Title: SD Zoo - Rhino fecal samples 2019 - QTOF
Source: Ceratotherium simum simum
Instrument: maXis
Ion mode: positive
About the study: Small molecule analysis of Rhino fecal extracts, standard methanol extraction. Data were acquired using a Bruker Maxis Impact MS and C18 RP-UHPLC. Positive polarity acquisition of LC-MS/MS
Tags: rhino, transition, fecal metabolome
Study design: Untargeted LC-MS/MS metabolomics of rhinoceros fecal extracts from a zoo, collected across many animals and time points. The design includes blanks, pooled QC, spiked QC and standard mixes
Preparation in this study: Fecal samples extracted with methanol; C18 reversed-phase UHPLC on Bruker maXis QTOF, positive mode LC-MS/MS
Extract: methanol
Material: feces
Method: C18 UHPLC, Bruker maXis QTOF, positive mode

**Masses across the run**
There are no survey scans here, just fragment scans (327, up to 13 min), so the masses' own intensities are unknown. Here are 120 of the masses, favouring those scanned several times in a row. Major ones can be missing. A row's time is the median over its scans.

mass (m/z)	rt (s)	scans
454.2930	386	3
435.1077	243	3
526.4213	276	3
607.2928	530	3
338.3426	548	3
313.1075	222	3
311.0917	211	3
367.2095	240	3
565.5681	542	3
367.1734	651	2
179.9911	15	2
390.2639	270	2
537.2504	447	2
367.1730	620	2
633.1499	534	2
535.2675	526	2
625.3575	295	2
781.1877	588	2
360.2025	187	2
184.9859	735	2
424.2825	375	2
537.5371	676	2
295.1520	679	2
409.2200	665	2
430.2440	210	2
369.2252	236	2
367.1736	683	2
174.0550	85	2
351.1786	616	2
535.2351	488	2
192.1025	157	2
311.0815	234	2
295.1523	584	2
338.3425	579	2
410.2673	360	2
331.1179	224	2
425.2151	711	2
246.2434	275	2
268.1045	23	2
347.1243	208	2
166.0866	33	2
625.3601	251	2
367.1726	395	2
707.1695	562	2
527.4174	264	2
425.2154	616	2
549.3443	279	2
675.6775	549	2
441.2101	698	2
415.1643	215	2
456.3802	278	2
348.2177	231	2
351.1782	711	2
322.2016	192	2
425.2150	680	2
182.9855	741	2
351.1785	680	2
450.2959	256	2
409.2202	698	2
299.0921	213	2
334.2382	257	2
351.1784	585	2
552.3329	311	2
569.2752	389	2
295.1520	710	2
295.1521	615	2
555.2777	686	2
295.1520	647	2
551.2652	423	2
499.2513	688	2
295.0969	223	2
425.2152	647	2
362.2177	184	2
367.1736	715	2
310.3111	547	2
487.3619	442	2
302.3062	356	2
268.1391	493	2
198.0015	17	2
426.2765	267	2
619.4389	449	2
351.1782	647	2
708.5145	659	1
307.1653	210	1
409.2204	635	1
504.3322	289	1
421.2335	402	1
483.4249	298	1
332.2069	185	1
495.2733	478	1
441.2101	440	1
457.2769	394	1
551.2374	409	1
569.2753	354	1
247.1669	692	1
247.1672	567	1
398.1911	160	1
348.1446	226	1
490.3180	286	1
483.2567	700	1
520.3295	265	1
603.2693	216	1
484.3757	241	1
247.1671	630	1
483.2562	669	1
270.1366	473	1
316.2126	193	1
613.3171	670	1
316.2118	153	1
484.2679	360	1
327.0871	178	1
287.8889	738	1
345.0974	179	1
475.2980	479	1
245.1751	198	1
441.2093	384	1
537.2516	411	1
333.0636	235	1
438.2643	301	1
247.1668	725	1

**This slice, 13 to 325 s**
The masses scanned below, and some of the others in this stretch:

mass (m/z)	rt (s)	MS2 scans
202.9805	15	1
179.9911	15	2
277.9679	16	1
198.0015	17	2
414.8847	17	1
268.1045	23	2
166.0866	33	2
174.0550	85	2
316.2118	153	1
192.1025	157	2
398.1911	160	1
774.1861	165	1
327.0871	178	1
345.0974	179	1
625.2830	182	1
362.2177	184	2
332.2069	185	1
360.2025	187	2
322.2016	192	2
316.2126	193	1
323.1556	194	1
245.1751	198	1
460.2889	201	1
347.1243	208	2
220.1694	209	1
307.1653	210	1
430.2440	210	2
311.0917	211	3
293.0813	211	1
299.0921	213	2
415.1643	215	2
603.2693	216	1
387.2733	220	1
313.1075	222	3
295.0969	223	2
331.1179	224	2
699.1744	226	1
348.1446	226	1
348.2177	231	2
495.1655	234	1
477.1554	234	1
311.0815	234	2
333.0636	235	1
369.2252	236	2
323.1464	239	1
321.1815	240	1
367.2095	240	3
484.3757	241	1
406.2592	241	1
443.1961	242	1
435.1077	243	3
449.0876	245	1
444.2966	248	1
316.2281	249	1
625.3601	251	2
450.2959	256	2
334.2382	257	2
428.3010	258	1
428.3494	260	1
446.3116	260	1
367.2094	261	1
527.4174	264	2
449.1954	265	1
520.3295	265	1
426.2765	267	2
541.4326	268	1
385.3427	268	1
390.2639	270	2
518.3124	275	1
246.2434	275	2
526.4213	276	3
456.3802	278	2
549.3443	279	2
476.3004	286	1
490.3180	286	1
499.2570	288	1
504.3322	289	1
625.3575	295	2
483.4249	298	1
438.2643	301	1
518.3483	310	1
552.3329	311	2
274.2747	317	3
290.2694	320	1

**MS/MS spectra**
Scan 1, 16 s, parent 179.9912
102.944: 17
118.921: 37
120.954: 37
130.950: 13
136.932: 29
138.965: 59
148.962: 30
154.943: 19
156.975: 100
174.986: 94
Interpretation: Likely inorganic or metal-containing ion. Confidence 0.80.

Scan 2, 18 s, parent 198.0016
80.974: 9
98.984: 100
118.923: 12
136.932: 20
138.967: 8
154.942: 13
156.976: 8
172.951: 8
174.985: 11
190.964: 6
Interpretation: Likely inorganic or metal-containing ion. Confidence 0.80.

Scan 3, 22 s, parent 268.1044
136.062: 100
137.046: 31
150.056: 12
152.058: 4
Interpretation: Tentatively Adenosine, Nc1ncnc2c1ncn2C1OC(CO)C(O)C1O (C10H13N5O4, [M+H]+). Confidence 0.65. Class: Purine nucleosides.
Annotated peaks: 150.056 C8H8NO2+ loss of C2H6N4O2; 137.046 C5H5N4O+ loss of C5H9NO3; 136.062 C5H6N5+ loss of C5H8O4
Structure candidates for C10H13N5O4 [M+H]+, most likely first: Adenosine, Nc1ncnc2c1ncn2C1OC(CO)C(O)C1O: 65%; 2'-Deoxyguanosine, N=c1nc(O)c2ncn(C3CC(O)C(CO)O3)c2[nH]1: 3%; something else: 32%

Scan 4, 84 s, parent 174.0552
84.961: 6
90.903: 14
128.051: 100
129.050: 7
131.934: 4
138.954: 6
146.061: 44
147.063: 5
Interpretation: Tentatively 2-quinolinecarboxylic acid, O=C(O)c1ccc2ccccc2n1 (C10H7NO2, [M+H]+). Confidence 0.64.
Annotated peaks: 146.061 C9H8NO+ loss of CO; 128.051 C9H6N+ loss of CH2O2
Structure candidates for C10H7NO2 [M+H]+, most likely first: 2-quinolinecarboxylic acid, O=C(O)c1ccc2ccccc2n1: 64%; something else: 36%

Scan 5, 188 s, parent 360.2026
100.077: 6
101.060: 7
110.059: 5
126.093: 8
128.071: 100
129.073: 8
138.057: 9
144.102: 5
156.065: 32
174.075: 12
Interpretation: Likely formula C17H29NO7 ([M+H]+, ion C17H30NO7+). Confidence 0.85.
Annotated peaks: 174.075 C7H12NO4+ loss of C10H18O3; 156.065 C7H10NO3+; 144.102 C7H14NO2+; 128.071 C6H10NO2+; 126.093 C7H12NO+; 110.059 C6H8NO+; 101.060 C5H9O2+

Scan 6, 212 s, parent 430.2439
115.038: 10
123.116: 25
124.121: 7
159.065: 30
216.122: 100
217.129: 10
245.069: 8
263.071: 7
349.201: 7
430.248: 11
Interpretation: Likely COC(=O)CCC(=O)OCCN1C(C)(C)CC(OC(=O)CCC(=O)OC)CC1(C)C (C21H35NO8, [M+H]+). Confidence 0.75.
Annotated peaks: 430.248 C21H36NO8+ precursor; 349.201 C20H29O5+; 216.122 C10H18NO4+; 159.065 C7H11O4+ from *CCOC(=O)CCC(=O)OC; 123.116 C9H15+
Structure candidates for C21H35NO8 [M+H]+, most likely first: COC(=O)CCC(=O)OCCN1C(C)(C)CC(OC(=O)CCC(=O)OC)CC1(C)C: 75%; something else: 25%

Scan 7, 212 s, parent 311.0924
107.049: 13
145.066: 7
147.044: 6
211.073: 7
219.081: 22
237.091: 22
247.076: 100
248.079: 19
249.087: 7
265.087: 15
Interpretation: Likely formula C18H14O5 ([M+H]+, ion C18H15O5+). Confidence 0.88.
Annotated peaks: 265.087 C17H13O3+ loss of CH2O2; 247.076 C17H11O2+ loss of CH2O2 + H2O; 237.091 C16H13O2+ loss of C2H2O3; 219.081 C16H11O+ loss of C2H4O4; 147.044 C9H7O2+ loss of C9H8O3; 107.049 C7H7O+

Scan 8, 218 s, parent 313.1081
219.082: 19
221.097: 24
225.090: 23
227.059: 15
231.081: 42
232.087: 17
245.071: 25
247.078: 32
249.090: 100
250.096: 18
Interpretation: Likely formula C18H16O5 ([M+H]+, ion C18H17O5+). Confidence 0.89.
Annotated peaks: 249.090 C17H13O2+ loss of CH2O2 + H2O; 231.081 C17H11O+; 225.090 C15H13O2+ loss of C3H4O3; 221.097 C16H13O+ loss of C2H4O4; 219.082 C16H11O+ loss of C2H6O4

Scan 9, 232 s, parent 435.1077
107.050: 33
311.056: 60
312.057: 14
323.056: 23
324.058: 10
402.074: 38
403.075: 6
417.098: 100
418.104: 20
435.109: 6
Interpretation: Likely formula C24H18O8 ([M+H]+, ion C24H19O8+). Confidence 0.84.
Annotated peaks: 435.109 C24H19O8+ precursor; 417.098 C24H17O7+ loss of H2O; 323.056 C18H11O6+ loss of C6H8O2; 311.056 C17H11O6+ loss of C7H8O2; 107.050 C7H7O+

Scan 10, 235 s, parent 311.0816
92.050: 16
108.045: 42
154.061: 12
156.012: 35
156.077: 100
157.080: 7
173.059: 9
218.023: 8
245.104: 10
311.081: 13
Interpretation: Likely Sulfadimethoxine, COc1cc(NS(=O)(=O)c2ccc(N)cc2)nc(OC)n1 (C12H14N4O4S, [M+H]+). Confidence 0.79. Class: Benzene and substituted derivatives.
Annotated peaks: 311.081 C12H15N4O4S+ precursor; 245.104 C12H13N4O2+ loss of H2O2S; 218.023 C6H8N3O4S+ from *S(=O)(=O)Nc1cc(OC)nc(OC)n1; 156.077 C6H10N3O2+ from *Nc1cc(OC)nc(OC)n1; 156.012 C6H6NO2S+ from *S(=O)(=O)c1ccc(N)cc1; 154.061 C6H8N3O2+ from *Nc1cc(OC)nc(OC)n1; 108.045 C6H6NO+; 92.050 C6H6N+ from *c1ccc(N)cc1
Structure candidates for C12H14N4O4S [M+H]+, most likely first: Sulfadimethoxine, COc1cc(NS(=O)(=O)c2ccc(N)cc2)nc(OC)n1: 79%; sulphamoprine, COc1cc(OC)nc(NS(=O)(=O)c2ccc(N)cc2)n1: 9%; Sulfadoxine, COc1ncnc(NS(=O)(=O)c2ccc(N)cc2)c1OC: 5%; something else: 7%

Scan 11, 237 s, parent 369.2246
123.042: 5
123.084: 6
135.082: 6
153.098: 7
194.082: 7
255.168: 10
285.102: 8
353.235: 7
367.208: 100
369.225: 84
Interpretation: Best ion formula, uncertain: C18H34NaO6+. A better scan would help confirm this.

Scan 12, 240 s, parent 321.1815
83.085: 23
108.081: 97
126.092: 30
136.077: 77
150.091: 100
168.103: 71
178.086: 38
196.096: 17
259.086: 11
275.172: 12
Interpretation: Likely formula C17H24N2O4 ([M+H]+, ion C17H25N2O4+). Confidence 0.89.
Annotated peaks: 196.096 C10H14NO3+ loss of C7H11NO; 178.086 C10H12NO2+ loss of C7H13NO2; 168.103 C9H14NO2+ loss of C8H11NO2; 150.091 C9H12NO+ loss of C8H13NO3; 126.092 C7H12NO+ loss of C10H13NO3; 108.081 C7H10N+; 83.085 C6H11+

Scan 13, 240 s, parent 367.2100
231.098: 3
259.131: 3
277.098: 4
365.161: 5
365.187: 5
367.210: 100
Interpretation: Best ion formula, uncertain: C18H32NaO6+. A better scan would help confirm this.

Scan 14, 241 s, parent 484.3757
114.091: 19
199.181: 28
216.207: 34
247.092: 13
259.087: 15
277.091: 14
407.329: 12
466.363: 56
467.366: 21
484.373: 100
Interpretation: Neutral losses: H2O to 466.363. Ranked ion formulas (unconfirmed): C26H50N3O5+, score 0.56. Top candidate: [M+H]+ of C26H49N3O5. If C26H50N3O5+: assigned product ions: 466.363 C26H48N3O4+, 407.329 C24H43N2O3+, 216.207 C11H26N3O+, 199.181 C11H23N2O+, 114.091 C6H12NO+. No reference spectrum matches.

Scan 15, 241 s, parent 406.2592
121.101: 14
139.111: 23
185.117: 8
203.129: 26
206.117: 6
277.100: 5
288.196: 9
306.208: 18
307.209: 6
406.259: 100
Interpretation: Best ion formula, uncertain: C23H36NO5+. A better scan would help confirm this. Confidence 0.69.
Annotated peaks: 406.259 C23H36NO5+ precursor; 306.208 C18H28NO3+ loss of C5H8O2; 288.196 C18H26NO2+ loss of C5H10O3; 206.117 C12H16NO2+; 203.129 C10H19O4+; 185.117 C10H17O3+; 139.111 C9H15O+; 121.101 C9H13+

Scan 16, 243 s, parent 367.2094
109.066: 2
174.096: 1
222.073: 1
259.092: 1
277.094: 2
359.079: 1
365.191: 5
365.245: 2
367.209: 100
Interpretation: Best ion formula, uncertain: C18H32NaO6+. A better scan would help confirm this.

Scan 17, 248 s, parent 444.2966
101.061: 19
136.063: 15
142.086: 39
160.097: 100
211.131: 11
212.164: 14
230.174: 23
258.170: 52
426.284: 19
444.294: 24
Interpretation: Best ion formula, uncertain: C23H42NO7+. A better scan would help confirm this. Confidence 0.90.
Annotated peaks: 444.294 C23H42NO7+ precursor; 426.284 C23H40NO6+ loss of H2O; 258.170 C13H24NO4+ loss of C10H18O3; 230.174 C12H24NO3+; 212.164 C12H22NO2+; 160.097 C7H14NO3+; 142.086 C7H12NO2+; 101.061 C5H9O2+

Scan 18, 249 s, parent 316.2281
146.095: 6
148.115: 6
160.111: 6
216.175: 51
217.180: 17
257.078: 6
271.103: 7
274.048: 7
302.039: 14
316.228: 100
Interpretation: The ion is C20H30NO2+. A better scan would help confirm this.

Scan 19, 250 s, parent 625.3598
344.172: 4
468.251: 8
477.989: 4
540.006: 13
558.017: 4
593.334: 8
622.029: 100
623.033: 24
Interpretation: The ion is C34H49N4O7+. A better scan would help confirm this. Much of the strong signal is not assigned to this ion.

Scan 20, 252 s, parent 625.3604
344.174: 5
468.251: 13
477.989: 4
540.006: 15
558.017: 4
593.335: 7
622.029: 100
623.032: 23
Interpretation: The ion is C34H49N4O7+. A better scan would help confirm this. Much of the strong signal is not assigned to this ion.

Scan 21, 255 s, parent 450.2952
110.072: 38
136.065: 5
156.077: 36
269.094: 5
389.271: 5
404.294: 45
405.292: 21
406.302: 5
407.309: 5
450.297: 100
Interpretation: Likely formula C24H39N3O5 ([M+H]+, ion C24H40N3O5+). Confidence 0.77. Class: Carboxylic acids and derivatives.
Annotated peaks: 450.297 C24H40N3O5+ precursor; 404.294 C23H38N3O3+ loss of CH2O2; 156.077 C6H10N3O2+; 110.072 C5H8N3+

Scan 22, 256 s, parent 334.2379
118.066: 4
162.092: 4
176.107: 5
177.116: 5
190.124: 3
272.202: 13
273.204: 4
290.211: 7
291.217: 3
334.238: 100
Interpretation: Likely formula C20H31NO3 ([M+H]+, ion C20H32NO3+). A better scan would help confirm this. Confidence 0.74.
Annotated peaks: 334.238 C20H32NO3+ precursor; 290.211 C18H28NO2+ loss of C2H4O; 272.202 C18H26NO+ loss of C2H6O2; 190.124 C12H16NO+ loss of C8H16O2; 176.107 C11H14NO+ loss of C9H18O2; 162.092 C10H12NO+ loss of C10H20O2; 118.066 C8H8N+

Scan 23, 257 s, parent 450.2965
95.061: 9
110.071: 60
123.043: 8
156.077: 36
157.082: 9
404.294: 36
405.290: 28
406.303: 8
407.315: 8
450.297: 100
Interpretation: Likely formula C24H39N3O5 ([M+H]+, ion C24H40N3O5+). Confidence 0.77. Class: Carboxylic acids and derivatives.
Annotated peaks: 450.297 C24H40N3O5+ precursor; 404.294 C23H38N3O3+ loss of CH2O2; 156.077 C6H10N3O2+; 110.071 C5H8N3+; 95.061 C5H7N2+

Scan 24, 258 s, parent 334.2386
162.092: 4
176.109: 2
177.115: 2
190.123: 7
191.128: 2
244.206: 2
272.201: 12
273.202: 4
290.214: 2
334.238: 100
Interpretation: Likely formula C20H31NO3 ([M+H]+, ion C20H32NO3+). Confidence 0.85.
Annotated peaks: 334.238 C20H32NO3+ precursor; 272.201 C18H26NO+ loss of C2H6O2; 244.206 C17H26N+ loss of C3H6O3; 190.123 C12H16NO+ loss of C8H16O2; 162.092 C10H12NO+ loss of C10H20O2

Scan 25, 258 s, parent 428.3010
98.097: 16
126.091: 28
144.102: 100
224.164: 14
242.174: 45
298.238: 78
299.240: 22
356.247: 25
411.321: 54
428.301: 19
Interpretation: Best ion formula, uncertain: C23H42NO6+. Confidence 0.50.
Annotated peaks: 428.301 C23H42NO6+ precursor; 298.238 C17H32NO3+ loss of C6H10O3; 242.174 C13H24NO3+ loss of C10H18O3; 224.164 C13H22NO2+; 144.102 C7H14NO2+; 126.091 C7H12NO+; 98.097 C6H12N+

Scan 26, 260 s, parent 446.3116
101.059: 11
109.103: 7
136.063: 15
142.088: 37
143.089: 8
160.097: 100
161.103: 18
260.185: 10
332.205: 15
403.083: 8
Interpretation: Small ions: 142.088 C7H12NO2+, 109.103 C8H13+. No formula scored well. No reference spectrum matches.

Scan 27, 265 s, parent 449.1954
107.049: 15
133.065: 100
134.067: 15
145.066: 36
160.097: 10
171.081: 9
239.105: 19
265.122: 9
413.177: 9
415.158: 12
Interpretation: Likely formula C27H28O6 ([M+H]+, ion C27H29O6+). Confidence 0.85.
Annotated peaks: 415.158 C26H23O5+; 413.177 C27H25O4+ loss of 2 H2O; 265.122 C18H17O2+ loss of C9H12O4; 171.081 C12H11O+; 145.066 C10H9O+; 133.065 C9H9O+; 107.049 C7H7O+

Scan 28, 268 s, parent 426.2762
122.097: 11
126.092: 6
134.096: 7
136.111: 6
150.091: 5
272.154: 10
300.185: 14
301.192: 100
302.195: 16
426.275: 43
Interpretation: Best ion formula, uncertain: C25H36N3O3+. Confidence 0.69.
Annotated peaks: 426.275 C25H36N3O3+ precursor; 301.192 C18H25N2O2+ loss of C7H11NO; 150.091 C9H12NO+; 136.111 C9H14N+; 134.096 C9H12N+; 126.092 C7H12NO+; 122.097 C8H12N+

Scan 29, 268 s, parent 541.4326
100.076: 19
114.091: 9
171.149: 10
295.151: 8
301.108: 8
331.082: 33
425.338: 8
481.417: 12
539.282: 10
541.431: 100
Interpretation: No formula scored well. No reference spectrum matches.

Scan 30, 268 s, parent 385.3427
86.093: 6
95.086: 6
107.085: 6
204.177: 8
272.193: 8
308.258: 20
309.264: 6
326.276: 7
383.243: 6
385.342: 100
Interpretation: Small ions: 107.085 C8H11+, 95.086 C7H11+. No formula scored well. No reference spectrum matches.

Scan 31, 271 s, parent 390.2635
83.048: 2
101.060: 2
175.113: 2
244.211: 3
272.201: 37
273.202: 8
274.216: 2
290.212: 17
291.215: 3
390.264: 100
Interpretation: Likely formula C23H35NO4 ([M+H]+, ion C23H36NO4+). Confidence 0.79.
Annotated peaks: 390.264 C23H36NO4+ precursor; 290.212 C18H28NO2+ loss of C5H8O2; 274.216 C18H28NO+ loss of C5H8O3; 272.201 C18H26NO+ loss of C5H10O3; 175.113 C12H15O+; 101.060 C5H9O2+; 83.048 C5H7O+

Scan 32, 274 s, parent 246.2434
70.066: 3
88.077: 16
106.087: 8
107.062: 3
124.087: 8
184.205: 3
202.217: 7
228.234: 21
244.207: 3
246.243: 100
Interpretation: The ion is C14H32NO2+. A better scan would help confirm this.

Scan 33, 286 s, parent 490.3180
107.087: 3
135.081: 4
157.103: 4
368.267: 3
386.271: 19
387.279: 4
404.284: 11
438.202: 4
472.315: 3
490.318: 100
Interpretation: Best ion formula, uncertain: C28H44NO6+. A better scan would help confirm this.

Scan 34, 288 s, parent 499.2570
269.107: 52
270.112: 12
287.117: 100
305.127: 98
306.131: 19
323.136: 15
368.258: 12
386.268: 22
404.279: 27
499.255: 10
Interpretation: No formula scored well. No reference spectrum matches.

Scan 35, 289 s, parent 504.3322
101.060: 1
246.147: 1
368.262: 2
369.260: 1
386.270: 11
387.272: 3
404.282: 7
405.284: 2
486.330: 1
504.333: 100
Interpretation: Best ion formula, uncertain: C29H46NO6+. Confidence 0.69.
Annotated peaks: 504.333 C29H46NO6+ precursor; 404.282 C24H38NO4+ loss of C5H8O2; 386.270 C24H36NO3+ loss of C5H10O3; 369.260 C28H33+; 101.060 C5H9O2+

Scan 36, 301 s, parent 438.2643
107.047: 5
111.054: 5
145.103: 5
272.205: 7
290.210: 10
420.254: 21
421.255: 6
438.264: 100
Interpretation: Best ion formula, uncertain: C27H36NO4+. A better scan would help confirm this. Confidence 0.77.
Annotated peaks: 438.264 C27H36NO4+ precursor; 420.254 C27H34NO3+ loss of H2O; 290.210 C18H28NO2+ loss of C9H8O2

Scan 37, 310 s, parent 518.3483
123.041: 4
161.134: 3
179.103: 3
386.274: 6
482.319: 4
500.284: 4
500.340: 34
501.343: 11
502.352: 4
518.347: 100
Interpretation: Best ion formula, uncertain: C30H48NO6+. Confidence 0.51.
Annotated peaks: 518.347 C30H48NO6+ precursor; 500.340 C30H46NO5+ loss of H2O; 161.134 C12H17+

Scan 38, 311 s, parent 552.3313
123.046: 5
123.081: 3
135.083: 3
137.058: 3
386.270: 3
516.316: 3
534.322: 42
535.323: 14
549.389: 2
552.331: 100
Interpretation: Best ion formula, uncertain: C31H47NNaO6+. A better scan would help confirm this. Confidence 0.75.
Annotated peaks: 552.331 C31H47NNaO6+ precursor; 534.322 C31H45NNaO5+ loss of H2O; 137.058 C6H10NaO2+; 123.081 C8H11O+

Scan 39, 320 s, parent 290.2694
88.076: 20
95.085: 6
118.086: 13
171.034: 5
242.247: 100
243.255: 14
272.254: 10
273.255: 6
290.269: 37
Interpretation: Likely formula C16H35NO3 ([M+H]+, ion C16H36NO3+). Confidence 0.80. Class: Organonitrogen compounds.
Annotated peaks: 290.269 C16H36NO3+ precursor; 242.247 C15H32NO+ loss of CH4O2; 118.086 C5H12NO2+ loss of C11H24O; 95.085 C7H11+; 88.076 C4H10NO+
Structure candidates for C16H35NO3 [M+H]+, most likely first: N,N-bis(2-hydroxyethyl)dodecan-1-amine oxide, CCCCCCCCCCCC[N+]([O-])(CCO)CCO: 46%; something else: 54%

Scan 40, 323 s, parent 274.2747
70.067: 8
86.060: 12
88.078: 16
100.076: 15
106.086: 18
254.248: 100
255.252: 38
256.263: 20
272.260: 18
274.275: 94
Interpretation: The ion is C16H36NO2+.

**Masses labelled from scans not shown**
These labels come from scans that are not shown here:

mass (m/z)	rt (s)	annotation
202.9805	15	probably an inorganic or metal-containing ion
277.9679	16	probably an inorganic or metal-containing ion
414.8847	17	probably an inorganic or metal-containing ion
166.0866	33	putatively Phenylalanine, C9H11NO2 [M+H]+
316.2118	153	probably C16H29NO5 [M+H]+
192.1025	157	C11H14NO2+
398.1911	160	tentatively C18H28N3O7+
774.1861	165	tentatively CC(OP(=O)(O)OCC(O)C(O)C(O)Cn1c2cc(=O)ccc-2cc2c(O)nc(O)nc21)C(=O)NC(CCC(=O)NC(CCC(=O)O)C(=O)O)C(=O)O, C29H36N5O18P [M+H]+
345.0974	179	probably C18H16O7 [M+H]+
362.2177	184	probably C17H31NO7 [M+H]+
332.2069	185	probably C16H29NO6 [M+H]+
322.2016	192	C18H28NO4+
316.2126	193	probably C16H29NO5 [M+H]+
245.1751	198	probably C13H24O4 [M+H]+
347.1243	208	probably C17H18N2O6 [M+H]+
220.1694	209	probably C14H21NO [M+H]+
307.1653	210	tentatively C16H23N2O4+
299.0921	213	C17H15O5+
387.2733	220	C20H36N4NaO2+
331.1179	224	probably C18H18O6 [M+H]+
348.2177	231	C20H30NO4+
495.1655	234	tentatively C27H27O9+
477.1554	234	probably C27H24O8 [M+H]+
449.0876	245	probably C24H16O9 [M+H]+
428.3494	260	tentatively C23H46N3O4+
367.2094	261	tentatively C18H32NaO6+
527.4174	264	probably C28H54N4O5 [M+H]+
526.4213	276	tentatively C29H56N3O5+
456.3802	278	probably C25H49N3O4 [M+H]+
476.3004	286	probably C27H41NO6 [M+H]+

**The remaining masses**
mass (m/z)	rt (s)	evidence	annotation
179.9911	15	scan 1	probably an inorganic or metal-containing ion
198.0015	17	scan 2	probably an inorganic or metal-containing ion
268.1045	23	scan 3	tentatively Adenosine, C10H13N5O4 [M+H]+
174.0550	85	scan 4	tentatively 2-quinolinecarboxylic acid, C10H7NO2 [M+H]+
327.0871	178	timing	probably [M+H-H2O]+ of the molecule that gives 345.0974 (C18H16O7)
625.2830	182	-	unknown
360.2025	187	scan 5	probably C17H29NO7 [M+H]+
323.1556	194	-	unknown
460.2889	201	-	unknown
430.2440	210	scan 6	likely COC(=O)CCC(=O)OCCN1C(C)(C)CC(OC(=O)CCC(=O)OC)CC1(C)C, C21H35NO8 [M+H]+, usually a lab contaminant
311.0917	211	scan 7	probably C18H14O5 [M+H]+
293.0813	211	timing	probably [M+H-H2O]+ of the molecule that gives 311.0917 (C18H14O5)
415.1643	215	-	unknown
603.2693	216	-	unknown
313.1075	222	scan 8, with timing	probably [M+H-H2O]+ of the molecule that gives 331.1179 (C18H18O6)
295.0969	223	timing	probably [M+H-2H2O]+ of the molecule that gives 331.1179 (C18H18O6)
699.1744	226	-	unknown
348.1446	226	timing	probably [M+NH4]+ of the molecule that gives 331.1179 (C18H18O6)
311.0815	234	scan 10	likely Sulfadimethoxine, C12H14N4O4S [M+H]+, often an added standard
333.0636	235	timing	probably [M+Na]+ of the molecule that gives 311.0815 (likely Sulfadimethoxine), often an added standard
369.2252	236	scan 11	tentatively C18H34NaO6+
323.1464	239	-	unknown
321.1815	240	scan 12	probably C17H24N2O4 [M+H]+
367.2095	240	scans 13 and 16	tentatively C18H32NaO6+
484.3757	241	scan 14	unknown
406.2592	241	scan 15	tentatively C23H36NO5+
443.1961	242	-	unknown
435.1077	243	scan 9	probably C24H18O8 [M+H]+
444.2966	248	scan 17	tentatively C23H42NO7+
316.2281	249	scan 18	probably C20H30NO2+
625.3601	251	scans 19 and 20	probably C34H49N4O7+ (the spectrum may be mixed)
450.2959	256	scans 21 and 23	probably C24H39N3O5 [M+H]+
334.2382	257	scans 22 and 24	probably C20H31NO3 [M+H]+
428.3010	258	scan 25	tentatively C23H42NO6+
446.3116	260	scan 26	unknown
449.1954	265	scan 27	probably C27H28O6 [M+H]+
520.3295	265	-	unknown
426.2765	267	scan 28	tentatively C25H36N3O3+
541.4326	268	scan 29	unknown
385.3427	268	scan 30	unknown
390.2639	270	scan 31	probably C23H35NO4 [M+H]+
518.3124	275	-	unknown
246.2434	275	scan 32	probably C14H32NO2+
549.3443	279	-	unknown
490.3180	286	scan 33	tentatively C28H44NO6+
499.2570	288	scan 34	unknown
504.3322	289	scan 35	tentatively C29H46NO6+
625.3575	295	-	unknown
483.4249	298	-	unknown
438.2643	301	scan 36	tentatively C27H36NO4+
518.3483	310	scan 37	tentatively C30H48NO6+
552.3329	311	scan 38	tentatively C31H47NNaO6+
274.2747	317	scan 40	probably C16H36NO2+
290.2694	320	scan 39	probably C16H35NO3 [M+H]+

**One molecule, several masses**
- At 179 s, 2 masses probably come from one molecule, C18H16O7: 345.0974 [M+H]+ and 327.0871 [M+H-H2O]+.
- At 211 s, 2 masses probably come from one molecule, C18H14O5: 311.0917 [M+H]+ and 293.0813 [M+H-H2O]+.
- At 224 s, 4 masses probably come from one molecule, C18H18O6: 331.1179 [M+H]+, 348.1446 [M+NH4]+, 313.1075 [M+H-H2O]+ and 295.0969 [M+H-2H2O]+.
- At 234 s, 2 masses probably come from one molecule, likely Sulfadimethoxine (C12H14N4O4S), often an added standard: 311.0815 [M+H]+ and 333.0636 [M+Na]+.